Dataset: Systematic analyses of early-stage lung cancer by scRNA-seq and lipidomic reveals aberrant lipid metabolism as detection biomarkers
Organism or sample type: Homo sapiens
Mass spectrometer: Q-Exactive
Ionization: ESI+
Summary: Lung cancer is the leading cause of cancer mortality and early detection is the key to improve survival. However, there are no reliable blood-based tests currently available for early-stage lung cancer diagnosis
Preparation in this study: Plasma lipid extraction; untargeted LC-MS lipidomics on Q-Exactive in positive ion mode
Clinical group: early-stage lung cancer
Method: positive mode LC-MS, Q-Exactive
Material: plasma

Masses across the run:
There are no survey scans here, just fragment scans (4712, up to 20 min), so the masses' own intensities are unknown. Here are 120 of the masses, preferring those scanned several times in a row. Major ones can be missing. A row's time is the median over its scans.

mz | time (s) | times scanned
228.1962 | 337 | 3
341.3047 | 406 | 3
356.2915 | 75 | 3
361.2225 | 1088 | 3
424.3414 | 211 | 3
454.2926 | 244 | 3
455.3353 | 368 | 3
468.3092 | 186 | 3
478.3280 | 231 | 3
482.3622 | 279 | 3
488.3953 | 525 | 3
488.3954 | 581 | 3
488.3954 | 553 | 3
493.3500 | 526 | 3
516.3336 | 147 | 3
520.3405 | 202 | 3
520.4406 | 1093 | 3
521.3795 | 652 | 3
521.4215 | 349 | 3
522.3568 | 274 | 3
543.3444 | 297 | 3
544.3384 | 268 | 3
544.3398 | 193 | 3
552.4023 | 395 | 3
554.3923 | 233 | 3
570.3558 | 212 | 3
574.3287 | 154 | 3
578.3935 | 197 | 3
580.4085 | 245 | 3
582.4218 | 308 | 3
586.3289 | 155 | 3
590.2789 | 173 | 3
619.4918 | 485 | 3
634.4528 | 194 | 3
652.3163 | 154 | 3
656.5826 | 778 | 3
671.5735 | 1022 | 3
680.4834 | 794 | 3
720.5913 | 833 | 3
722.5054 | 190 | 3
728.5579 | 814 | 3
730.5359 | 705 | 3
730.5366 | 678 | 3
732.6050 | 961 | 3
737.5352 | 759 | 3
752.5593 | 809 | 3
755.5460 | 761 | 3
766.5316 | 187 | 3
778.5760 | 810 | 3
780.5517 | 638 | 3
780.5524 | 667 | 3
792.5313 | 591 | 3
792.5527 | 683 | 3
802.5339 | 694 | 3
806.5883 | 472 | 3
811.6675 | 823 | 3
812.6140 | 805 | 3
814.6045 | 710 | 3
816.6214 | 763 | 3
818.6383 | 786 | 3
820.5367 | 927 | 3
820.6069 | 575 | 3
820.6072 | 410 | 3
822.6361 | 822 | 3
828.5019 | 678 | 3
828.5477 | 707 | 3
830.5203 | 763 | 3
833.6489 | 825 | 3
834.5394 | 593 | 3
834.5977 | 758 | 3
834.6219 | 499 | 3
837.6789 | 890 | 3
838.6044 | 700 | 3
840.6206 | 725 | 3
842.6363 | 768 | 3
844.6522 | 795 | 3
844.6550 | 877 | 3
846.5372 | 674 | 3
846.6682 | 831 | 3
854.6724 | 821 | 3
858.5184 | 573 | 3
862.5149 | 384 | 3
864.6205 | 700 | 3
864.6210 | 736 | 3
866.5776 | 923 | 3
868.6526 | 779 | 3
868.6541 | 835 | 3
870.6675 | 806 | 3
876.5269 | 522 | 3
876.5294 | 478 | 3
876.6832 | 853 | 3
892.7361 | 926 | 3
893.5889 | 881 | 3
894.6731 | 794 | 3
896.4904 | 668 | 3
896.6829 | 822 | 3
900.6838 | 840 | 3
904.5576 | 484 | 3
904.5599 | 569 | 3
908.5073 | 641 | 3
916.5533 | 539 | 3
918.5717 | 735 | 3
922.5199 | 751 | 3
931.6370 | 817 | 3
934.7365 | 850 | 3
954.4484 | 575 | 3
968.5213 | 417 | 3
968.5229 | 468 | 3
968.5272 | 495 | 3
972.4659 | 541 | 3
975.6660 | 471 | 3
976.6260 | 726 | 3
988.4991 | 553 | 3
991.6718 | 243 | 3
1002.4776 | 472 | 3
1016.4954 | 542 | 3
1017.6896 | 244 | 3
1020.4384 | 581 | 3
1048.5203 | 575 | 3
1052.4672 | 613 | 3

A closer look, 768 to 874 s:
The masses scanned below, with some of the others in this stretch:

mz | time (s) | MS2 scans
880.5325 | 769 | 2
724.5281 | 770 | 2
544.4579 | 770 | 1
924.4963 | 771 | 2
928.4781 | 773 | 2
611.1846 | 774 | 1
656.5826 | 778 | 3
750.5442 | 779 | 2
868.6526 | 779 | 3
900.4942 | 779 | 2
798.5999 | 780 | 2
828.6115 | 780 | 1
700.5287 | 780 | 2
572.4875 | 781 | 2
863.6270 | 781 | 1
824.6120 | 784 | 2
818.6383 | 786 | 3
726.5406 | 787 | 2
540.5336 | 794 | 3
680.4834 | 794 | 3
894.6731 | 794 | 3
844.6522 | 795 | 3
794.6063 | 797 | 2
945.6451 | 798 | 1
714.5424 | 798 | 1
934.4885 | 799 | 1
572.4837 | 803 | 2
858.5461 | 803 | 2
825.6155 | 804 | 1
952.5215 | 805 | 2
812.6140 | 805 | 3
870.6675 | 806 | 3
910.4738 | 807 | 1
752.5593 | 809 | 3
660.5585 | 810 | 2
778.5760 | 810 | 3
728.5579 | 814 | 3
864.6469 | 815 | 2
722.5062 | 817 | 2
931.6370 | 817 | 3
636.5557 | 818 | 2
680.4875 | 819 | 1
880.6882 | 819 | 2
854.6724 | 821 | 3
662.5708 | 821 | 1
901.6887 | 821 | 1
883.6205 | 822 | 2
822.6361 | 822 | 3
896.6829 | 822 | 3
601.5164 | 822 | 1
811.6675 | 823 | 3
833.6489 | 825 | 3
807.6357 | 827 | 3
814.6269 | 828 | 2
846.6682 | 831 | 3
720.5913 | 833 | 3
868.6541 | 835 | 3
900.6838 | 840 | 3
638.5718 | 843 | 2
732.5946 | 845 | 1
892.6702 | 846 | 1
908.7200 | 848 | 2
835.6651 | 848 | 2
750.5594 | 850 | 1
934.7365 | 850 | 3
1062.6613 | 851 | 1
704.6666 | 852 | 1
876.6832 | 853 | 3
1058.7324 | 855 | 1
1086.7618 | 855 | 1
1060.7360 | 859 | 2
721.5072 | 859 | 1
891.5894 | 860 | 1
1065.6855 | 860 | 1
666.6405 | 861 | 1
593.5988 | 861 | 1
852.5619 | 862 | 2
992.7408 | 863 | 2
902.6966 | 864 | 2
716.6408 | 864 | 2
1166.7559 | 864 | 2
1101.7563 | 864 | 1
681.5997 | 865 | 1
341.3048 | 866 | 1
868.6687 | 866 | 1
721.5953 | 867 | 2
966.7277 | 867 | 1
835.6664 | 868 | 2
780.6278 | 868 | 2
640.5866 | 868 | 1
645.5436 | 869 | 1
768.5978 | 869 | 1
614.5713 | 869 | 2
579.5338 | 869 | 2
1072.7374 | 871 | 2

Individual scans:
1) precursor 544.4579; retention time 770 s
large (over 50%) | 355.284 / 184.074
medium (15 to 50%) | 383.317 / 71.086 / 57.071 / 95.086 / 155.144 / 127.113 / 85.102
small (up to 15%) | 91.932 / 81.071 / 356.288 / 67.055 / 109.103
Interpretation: By mass alone: 109.103 C8H13+, 95.086 C7H11+, 85.102 C6H13+, 81.071 C6H9+, 71.086 C5H11+, 67.055 C5H7+, 57.071 C4H9+. Formula: undetermined. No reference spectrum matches.

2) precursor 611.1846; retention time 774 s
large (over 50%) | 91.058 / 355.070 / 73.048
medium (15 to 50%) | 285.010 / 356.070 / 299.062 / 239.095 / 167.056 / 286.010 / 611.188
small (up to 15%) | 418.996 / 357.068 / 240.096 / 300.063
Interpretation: Likely siloxane background ion. Estimated probability 0.95.

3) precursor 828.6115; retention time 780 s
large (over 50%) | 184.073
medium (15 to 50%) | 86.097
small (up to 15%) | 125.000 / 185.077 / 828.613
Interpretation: Ion formula probably C46H87NO9P+. Another ion of the same compound would help confirm this. Estimated probability 0.52.
Peaks: 86.097 = C5H12N+ | 125.000 = C2H6O4P+ | 828.613 = precursor

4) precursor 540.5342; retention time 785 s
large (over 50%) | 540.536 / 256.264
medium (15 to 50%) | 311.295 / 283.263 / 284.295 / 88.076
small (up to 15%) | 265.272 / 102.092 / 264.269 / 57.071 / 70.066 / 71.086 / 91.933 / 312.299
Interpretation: Ion formula probably C34H70NO3+. This scan alone may not settle the call. Estimated probability 0.89.
Peaks: 57.071 = C4H9+ | 70.066 = C4H8N+ | 71.086 = C5H11+ | 88.076 = C4H10NO+ | 102.092 = C5H12NO+ | 256.264 = C16H34NO+ | 264.269 = C18H34N+ | 283.263 = C18H35O2+ | 284.295 = C18H38NO+ | 311.295 = C20H39O2+ | 540.536 = precursor

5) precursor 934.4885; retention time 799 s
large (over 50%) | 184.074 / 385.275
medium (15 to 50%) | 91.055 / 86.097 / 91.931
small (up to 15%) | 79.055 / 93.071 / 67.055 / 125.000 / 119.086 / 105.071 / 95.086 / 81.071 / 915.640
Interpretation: By mass alone: 119.086 C9H11+, 105.071 C8H9+, 95.086 C7H11+, 93.071 C7H9+, 91.055 C7H7+, 86.097 C5H12N+, 81.071 C6H9+, 79.055 C6H7+, 67.055 C5H7+. Commonly read as 91.055 (benzyl or tropylium), though other structures fit. Formula: undetermined. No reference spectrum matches.

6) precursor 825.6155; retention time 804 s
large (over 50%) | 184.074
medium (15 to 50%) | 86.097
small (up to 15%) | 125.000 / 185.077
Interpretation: Ion formula probably C47H87NO8P+.

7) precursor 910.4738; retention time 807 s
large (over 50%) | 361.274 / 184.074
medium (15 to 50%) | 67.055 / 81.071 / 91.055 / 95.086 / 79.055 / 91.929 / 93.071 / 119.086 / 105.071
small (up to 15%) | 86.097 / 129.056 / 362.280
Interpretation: By mass alone: 119.086 C9H11+, 105.071 C8H9+, 95.086 C7H11+, 93.071 C7H9+, 91.055 C7H7+, 86.097 C5H12N+, 81.071 C6H9+, 79.055 C6H7+, 67.055 C5H7+. Commonly read as 91.055 (benzyl or tropylium), though other structures fit. Formula: undetermined. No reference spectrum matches.

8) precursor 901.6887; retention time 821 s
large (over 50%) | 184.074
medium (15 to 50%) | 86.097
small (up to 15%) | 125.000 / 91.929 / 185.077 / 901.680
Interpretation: Ion formula probably C54H95NO7P+. The selected precursor is its M+1 isotope peak. Estimated probability 0.87.

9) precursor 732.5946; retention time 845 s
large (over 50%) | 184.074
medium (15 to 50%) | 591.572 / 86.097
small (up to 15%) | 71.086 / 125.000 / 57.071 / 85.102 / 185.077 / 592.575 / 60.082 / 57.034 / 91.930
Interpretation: Ion formula probably C41H83NO7P+. This scan alone may not settle the call. Estimated probability 0.81.
Peaks: 57.034 = C3H5O+ | 57.071 = C4H9+ | 60.082 = C3H10N+ | 71.086 = C5H11+ | 85.102 = C6H13+ | 86.097 = C5H12N+ | 125.000 = C2H6O4P+ | 591.572 = C39H75O3+ loss of C2H8NO4P

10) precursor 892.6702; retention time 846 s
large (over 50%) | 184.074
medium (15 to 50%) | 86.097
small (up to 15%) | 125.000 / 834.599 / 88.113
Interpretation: By mass alone: 88.113 C5H14N+, 86.097 C5H12N+. Formula: undetermined. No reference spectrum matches.

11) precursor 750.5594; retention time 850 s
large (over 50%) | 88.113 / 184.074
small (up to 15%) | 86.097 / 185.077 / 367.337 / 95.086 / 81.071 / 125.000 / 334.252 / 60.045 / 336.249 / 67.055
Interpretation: Ion formula probably C40H81NO9P+. This scan alone may not settle the call. Estimated probability 0.62.
Peaks: 60.045 = C2H6NO+ | 67.055 = C5H7+ | 81.071 = C6H9+ | 86.097 = C5H12N+ | 88.113 = C5H14N+ | 95.086 = C7H11+ | 125.000 = C2H6O4P+ | 367.337 = C27H43+

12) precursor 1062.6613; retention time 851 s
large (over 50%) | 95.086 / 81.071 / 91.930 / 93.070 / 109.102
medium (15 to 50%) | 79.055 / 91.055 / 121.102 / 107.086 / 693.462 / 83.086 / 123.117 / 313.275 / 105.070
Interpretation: By mass alone: 123.117 C9H15+, 121.102 C9H13+, 109.102 C8H13+, 107.086 C8H11+, 105.070 C8H9+, 95.086 C7H11+, 93.070 C7H9+, 91.055 C7H7+, 83.086 C6H11+, 81.071 C6H9+, 79.055 C6H7+. Commonly read as 91.055 (benzyl or tropylium), though other structures fit. Formula: undetermined. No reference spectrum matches.

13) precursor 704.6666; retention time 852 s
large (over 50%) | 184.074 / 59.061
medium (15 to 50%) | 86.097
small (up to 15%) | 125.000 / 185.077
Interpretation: By mass alone: 86.097 C5H12N+, 59.061 C2H7N2+. Formula: undetermined. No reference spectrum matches.

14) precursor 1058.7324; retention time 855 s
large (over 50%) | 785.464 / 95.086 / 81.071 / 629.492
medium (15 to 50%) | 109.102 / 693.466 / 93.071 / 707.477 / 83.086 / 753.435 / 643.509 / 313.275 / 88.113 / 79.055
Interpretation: By mass alone: 109.102 C8H13+, 95.086 C7H11+, 93.071 C7H9+, 88.113 C5H14N+, 83.086 C6H11+, 81.071 C6H9+, 79.055 C6H7+. Formula: undetermined. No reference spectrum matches.

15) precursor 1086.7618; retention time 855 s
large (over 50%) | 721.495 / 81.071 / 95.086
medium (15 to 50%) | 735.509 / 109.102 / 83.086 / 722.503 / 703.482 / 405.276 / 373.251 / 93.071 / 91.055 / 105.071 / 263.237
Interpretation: By mass alone: 109.102 C8H13+, 105.071 C8H9+, 95.086 C7H11+, 93.071 C7H9+, 91.055 C7H7+, 83.086 C6H11+, 81.071 C6H9+. Commonly read as 91.055 (benzyl or tropylium), though other structures fit. Formula: undetermined. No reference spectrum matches.

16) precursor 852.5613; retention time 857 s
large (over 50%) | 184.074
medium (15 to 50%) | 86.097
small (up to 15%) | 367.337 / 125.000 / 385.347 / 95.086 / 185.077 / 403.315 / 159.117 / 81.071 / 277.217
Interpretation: By mass alone: 95.086 C7H11+, 86.097 C5H12N+. Formula: undetermined. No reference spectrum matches.

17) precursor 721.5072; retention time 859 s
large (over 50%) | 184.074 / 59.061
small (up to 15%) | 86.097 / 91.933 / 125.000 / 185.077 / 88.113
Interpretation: By mass alone: 88.113 C5H14N+, 86.097 C5H12N+, 59.061 C2H7N2+. Formula: undetermined. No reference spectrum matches.

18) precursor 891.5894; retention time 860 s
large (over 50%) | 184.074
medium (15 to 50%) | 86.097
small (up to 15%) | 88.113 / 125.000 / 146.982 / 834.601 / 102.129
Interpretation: By mass alone: 88.113 C5H14N+, 86.097 C5H12N+. Formula: undetermined. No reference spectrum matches.

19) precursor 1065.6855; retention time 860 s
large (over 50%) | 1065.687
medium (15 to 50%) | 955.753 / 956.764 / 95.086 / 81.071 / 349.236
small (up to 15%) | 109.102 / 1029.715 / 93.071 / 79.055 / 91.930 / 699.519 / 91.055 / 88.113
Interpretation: Precursor loses HCl to 1029.715. By mass alone: 109.102 C8H13+, 95.086 C7H11+, 93.071 C7H9+, 91.055 C7H7+, 88.113 C5H14N+, 81.071 C6H9+, 79.055 C6H7+. Commonly read as 91.055 (benzyl or tropylium), though other structures fit. Formula: undetermined. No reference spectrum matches.

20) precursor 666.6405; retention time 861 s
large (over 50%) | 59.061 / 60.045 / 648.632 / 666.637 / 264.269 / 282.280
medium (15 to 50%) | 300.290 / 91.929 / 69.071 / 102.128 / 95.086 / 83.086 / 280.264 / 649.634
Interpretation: Composition C42H84NO4+; not identified further. Estimated probability 0.92.
Peaks: 60.045 = C2H6NO+ | 69.071 = C5H9+ | 83.086 = C6H11+ | 95.086 = C7H11+ | 102.128 = C6H16N+ | 264.269 = C18H34N+ | 280.264 = C18H34NO+ | 282.280 = C18H36NO+ | 300.290 = C18H38NO2+ | 648.632 = C42H82NO3+ loss of H2O | 666.637 = precursor

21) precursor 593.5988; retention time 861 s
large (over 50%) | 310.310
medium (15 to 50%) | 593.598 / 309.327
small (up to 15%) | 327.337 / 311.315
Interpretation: [M+H]+ of C38H76N2O2; probably CCCCCCCCCCCCCCCCCC(=O)NCCNC(=O)CCCCCCCCCCCCCCCCC or a near isomer. Estimated probability 0.75. Class: Fatty Acyls.
Peaks: 309.327 = C20H41N2+ | 310.310 = C20H40NO+ | 327.337 = C20H43N2O+ | 593.598 = precursor

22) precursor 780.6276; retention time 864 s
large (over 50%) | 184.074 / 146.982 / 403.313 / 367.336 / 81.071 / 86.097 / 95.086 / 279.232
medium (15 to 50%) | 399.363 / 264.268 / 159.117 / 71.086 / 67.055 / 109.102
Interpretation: By mass alone: 109.102 C8H13+, 95.086 C7H11+, 86.097 C5H12N+, 81.071 C6H9+, 71.086 C5H11+, 67.055 C5H7+. Formula: undetermined. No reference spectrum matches.

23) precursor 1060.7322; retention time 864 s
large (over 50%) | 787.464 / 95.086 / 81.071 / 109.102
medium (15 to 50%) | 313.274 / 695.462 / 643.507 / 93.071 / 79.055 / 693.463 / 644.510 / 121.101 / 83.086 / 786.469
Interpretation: By mass alone: 121.101 C9H13+, 109.102 C8H13+, 95.086 C7H11+, 93.071 C7H9+, 83.086 C6H11+, 81.071 C6H9+, 79.055 C6H7+. Formula: undetermined. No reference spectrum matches.

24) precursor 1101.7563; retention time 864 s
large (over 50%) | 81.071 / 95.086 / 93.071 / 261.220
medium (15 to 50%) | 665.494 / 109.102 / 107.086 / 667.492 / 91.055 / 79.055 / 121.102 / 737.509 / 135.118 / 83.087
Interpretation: By mass alone: 135.118 C10H15+, 121.102 C9H13+, 109.102 C8H13+, 107.086 C8H11+, 95.086 C7H11+, 93.071 C7H9+, 91.055 C7H7+, 83.087 C6H11+, 81.071 C6H9+, 79.055 C6H7+. Commonly read as 91.055 (benzyl or tropylium), though other structures fit. Formula: undetermined. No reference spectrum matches.

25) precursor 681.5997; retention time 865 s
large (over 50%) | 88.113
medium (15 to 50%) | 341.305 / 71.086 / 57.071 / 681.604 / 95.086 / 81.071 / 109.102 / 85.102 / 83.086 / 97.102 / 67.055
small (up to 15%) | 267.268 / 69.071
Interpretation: Ion formula probably C42H81O6+. This scan alone may not settle the call. Estimated probability 0.69.
Peaks: 57.071 = C4H9+ | 67.055 = C5H7+ | 69.071 = C5H9+ | 71.086 = C5H11+ | 81.071 = C6H9+ | 83.086 = C6H11+ | 85.102 = C6H13+ | 95.086 = C7H11+ | 97.102 = C7H13+ | 109.102 = C8H13+ | 267.268 = C18H35O+ | 341.305 = C21H41O3+ | 681.604 = precursor

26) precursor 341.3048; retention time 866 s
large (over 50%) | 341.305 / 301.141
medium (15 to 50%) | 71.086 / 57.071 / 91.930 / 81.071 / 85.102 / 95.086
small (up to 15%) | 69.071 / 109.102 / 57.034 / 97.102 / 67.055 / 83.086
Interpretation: Composition C21H41O3+; not identified further. Estimated probability 0.94. Class: Glycerolipids.
Peaks: 57.034 = C3H5O+ | 57.071 = C4H9+ | 67.055 = C5H7+ | 69.071 = C5H9+ | 71.086 = C5H11+ | 81.071 = C6H9+ | 83.086 = C6H11+ | 85.102 = C6H13+ | 95.086 = C7H11+ | 97.102 = C7H13+ | 109.102 = C8H13+ | 341.305 = precursor

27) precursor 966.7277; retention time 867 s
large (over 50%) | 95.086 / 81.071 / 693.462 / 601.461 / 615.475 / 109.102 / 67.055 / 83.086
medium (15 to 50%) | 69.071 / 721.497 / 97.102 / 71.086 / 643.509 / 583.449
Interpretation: By mass alone: 109.102 C8H13+, 97.102 C7H13+, 95.086 C7H11+, 83.086 C6H11+, 81.071 C6H9+, 71.086 C5H11+, 69.071 C5H9+, 67.055 C5H7+. Formula: undetermined. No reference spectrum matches.

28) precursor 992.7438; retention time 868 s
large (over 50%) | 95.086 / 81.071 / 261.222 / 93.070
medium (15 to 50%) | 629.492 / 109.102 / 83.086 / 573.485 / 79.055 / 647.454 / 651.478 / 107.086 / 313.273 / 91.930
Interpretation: By mass alone: 109.102 C8H13+, 107.086 C8H11+, 95.086 C7H11+, 93.070 C7H9+, 83.086 C6H11+, 81.071 C6H9+, 79.055 C6H7+. Formula: undetermined. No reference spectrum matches.

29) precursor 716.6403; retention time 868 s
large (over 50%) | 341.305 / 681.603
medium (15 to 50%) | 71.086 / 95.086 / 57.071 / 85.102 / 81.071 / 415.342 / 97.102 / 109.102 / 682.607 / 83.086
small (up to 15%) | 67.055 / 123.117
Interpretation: Likely formula C42H82O7 ([M+NH4]+, ion C42H86NO7+). Estimated probability 1.00. Class: Glycerolipids.
Chance of each structure for C42H82O7 [M+NH4]+: CCCCCCCCCCCCCCCCCC(=O)OCC(O)COCC(O)COC(=O)CCCCCCCCCCCCCCCCC: 0.09 | CCCCCCCCCCCCCCCCCC(=O)OCC(COCC(O)CO)OC(=O)CCCCCCCCCCCCCCCCC: 0.07 | CCCCCCCCCCCCCCCCCC(=O)OCC(O)COCC(CO)OC(=O)CCCCCCCCCCCCCCCCC: 0.05 | CCCCCCCCCCCCCCCCCC(=O)OC(CO)COCC(CO)OC(=O)CCCCCCCCCCCCCCCCC: 0.03 | something else: 0.76
Peaks: 57.071 = C4H9+ | 67.055 = C5H7+ | 71.086 = C5H11+ | 81.071 = C6H9+ | 83.086 = C6H11+ | 85.102 = C6H13+ | 95.086 = C7H11+ | 97.102 = C7H13+ | 109.102 = C8H13+ | 123.117 = C9H15+ | 341.305 = C21H41O3+ | 415.342 = C24H47O5+ | 681.603 = C42H81O6+ loss of H2O + NH3

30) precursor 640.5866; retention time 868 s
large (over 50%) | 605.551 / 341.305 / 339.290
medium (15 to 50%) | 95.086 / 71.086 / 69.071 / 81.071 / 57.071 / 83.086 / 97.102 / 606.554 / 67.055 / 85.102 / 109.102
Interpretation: Fragments are those of a diacylglycerol. Mass fits DG 18:0_18:1, C39H74O5, as [M+NH4]+.
Peaks: 57.071 = C4H9+ | 67.055 = C5H7+ | 69.071 = C5H9+ | 71.086 = C5H11+ | 81.071 = C6H9+ | 83.086 = C6H11+ | 85.102 = C6H13+ | 95.086 = C7H11+ | 97.102 = C7H13+ | 109.102 = C8H13+ | 339.290 = C21H39O3+ | 341.305 = C21H41O3+ | 605.551 = C39H73O4+ loss of H2O + NH3

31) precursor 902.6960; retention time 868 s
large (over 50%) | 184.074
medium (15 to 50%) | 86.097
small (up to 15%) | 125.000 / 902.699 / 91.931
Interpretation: Likely formula C54H96NO7P ([M+H]+, ion C54H97NO7P+). Estimated probability 0.86.
Peaks: 86.097 = C5H12N+ | 125.000 = C2H6O4P+ | 902.699 = precursor

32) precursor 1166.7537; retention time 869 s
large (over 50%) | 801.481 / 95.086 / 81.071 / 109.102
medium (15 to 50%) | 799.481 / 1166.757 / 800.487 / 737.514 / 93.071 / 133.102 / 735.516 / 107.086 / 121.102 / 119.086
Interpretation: By mass alone: 133.102 C10H13+, 121.102 C9H13+, 119.086 C9H11+, 109.102 C8H13+, 107.086 C8H11+, 95.086 C7H11+, 93.071 C7H9+, 81.071 C6H9+. Formula: undetermined. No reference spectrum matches.

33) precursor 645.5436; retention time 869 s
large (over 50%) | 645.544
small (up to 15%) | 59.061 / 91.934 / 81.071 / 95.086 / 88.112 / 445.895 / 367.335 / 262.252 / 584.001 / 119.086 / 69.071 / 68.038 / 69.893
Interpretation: Appears at about the same time as scan 30, and the two masses fit one molecule, C39H74O5, as [M+NH4]+ there and [M+Na]+ here. The ion is then C39H74NaO5+.

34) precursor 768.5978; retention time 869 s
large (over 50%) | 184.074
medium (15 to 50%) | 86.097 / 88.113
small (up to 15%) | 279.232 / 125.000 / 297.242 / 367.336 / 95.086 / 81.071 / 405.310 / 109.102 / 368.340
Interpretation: By mass alone: 95.086 C7H11+, 88.113 C5H14N+, 86.097 C5H12N+, 81.071 C6H9+. Formula: undetermined. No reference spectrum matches.

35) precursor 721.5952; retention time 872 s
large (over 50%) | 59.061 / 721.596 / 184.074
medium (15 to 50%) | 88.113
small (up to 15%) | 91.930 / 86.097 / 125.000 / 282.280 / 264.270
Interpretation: Elutes with scan 29, and the two masses fit one molecule, C42H82O7, as [M+NH4]+ there and [M+Na]+ here. From this scan alone: By mass alone: 88.113 C5H14N+, 86.097 C5H12N+, 59.061 C2H7N2+. Formula: undetermined. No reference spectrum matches.

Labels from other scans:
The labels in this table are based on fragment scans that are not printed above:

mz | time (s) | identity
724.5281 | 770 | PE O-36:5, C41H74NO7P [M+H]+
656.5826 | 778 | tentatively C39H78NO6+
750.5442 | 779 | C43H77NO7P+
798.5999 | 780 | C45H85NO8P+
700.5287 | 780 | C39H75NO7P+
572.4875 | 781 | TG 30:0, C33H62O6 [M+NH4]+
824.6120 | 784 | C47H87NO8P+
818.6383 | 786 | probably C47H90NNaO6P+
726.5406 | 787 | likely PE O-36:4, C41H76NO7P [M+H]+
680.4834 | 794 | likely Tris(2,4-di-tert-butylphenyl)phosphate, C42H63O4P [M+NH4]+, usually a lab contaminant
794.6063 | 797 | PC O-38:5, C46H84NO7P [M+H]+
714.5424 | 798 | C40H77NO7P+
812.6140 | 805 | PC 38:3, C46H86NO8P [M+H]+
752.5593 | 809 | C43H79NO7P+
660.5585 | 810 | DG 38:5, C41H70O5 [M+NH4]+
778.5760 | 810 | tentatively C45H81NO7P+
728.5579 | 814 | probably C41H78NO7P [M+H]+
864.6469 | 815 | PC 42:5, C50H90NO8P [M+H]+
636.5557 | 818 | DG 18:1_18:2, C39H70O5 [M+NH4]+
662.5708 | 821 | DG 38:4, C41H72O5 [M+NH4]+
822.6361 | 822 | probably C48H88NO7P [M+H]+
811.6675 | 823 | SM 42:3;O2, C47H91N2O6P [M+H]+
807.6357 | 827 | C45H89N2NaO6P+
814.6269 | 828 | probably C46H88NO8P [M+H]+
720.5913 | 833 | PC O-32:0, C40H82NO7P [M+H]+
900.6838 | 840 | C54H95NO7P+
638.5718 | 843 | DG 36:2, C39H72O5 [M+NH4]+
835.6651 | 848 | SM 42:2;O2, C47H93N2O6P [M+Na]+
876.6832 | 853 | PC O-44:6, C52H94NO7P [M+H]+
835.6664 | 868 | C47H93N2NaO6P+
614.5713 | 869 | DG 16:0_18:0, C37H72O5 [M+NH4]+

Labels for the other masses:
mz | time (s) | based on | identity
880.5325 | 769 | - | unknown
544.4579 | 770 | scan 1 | unknown
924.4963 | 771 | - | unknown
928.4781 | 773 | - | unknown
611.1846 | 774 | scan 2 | probably a siloxane background ion
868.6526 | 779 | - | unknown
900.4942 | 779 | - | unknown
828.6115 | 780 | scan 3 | tentatively C46H87NO9P+
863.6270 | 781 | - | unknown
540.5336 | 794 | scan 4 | tentatively C34H70NO3+
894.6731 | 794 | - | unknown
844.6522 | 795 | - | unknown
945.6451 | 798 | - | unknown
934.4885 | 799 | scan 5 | unknown
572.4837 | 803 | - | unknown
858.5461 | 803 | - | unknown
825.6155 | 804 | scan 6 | perhaps an isotope peak of C47H87NO8P+
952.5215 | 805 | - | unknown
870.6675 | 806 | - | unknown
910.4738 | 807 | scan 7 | unknown
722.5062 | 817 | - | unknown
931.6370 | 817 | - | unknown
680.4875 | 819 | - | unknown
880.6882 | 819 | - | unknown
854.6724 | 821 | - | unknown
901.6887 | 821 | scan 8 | perhaps an isotope peak of C54H95NO7P+
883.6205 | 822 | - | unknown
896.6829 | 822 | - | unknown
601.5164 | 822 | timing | probably [M+H-H2O]+ of the molecule that gives 636.5557 (DG 18:1_18:2)
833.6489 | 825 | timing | probably [M+Na]+ of the molecule that gives 811.6675 (SM 42:3;O2)
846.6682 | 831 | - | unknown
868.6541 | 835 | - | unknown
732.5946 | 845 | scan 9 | tentatively C41H83NO7P+
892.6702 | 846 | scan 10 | unknown
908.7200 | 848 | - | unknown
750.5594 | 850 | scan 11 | tentatively C40H81NO9P+
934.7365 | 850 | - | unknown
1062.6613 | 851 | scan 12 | unknown
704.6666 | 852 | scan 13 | unknown
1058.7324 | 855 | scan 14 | unknown
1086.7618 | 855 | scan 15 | unknown
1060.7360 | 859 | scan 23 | unknown
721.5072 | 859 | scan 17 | unknown
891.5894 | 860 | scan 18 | unknown
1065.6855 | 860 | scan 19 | unknown
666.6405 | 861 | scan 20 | C42H84NO4+
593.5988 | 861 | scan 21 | likely CCCCCCCCCCCCCCCCCC(=O)NCCNC(=O)CCCCCCCCCCCCCCCCC or an isomer, C38H76N2O2 [M+H]+, usually a lab contaminant
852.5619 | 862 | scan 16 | unknown
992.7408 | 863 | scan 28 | unknown
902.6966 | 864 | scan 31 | probably C54H96NO7P [M+H]+
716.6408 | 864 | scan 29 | probably C42H82O7 [M+NH4]+
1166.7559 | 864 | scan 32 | unknown
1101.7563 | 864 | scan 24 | unknown
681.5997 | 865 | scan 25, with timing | probably [M+H-H2O]+ of the molecule that gives 716.6408 (C42H82O7)
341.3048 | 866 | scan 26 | C21H41O3+
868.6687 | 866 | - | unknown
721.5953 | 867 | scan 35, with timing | probably [M+Na]+ of the molecule that gives 716.6408 (C42H82O7)
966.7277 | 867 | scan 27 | unknown
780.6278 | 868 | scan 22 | unknown
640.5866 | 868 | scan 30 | DG 18:0_18:1, C39H74O5 [M+NH4]+
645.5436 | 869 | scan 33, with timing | probably [M+Na]+ of the molecule that gives 640.5866 (DG 18:0_18:1)
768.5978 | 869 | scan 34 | unknown
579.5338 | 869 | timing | probably [M+H-H2O]+ of the molecule that gives 614.5713 (DG 16:0_18:0)
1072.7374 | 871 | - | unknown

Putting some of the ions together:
- At 818 s, 2 masses probably come from one molecule, DG 18:1_18:2 (C39H70O5): 636.5557 [M+NH4]+ and 601.5164 [M+H-H2O]+.
- At 823 s, 2 masses probably come from one molecule, SM 42:3;O2 (C47H91N2O6P): 811.6675 [M+H]+ and 833.6489 [M+Na]+.
- At 864 s, 3 masses probably come from one molecule, C42H82O7: 716.6408 [M+NH4]+, 721.5953 [M+Na]+ and 681.5997 [M+H-H2O]+.
- At 868 s, 2 masses probably come from one molecule, DG 18:0_18:1 (C39H74O5): 640.5866 [M+NH4]+ and 645.5436 [M+Na]+.
- At 869 s, 2 masses probably come from one molecule, DG 16:0_18:0 (C37H72O5): 614.5713 [M+NH4]+ and 579.5338 [M+H-H2O]+.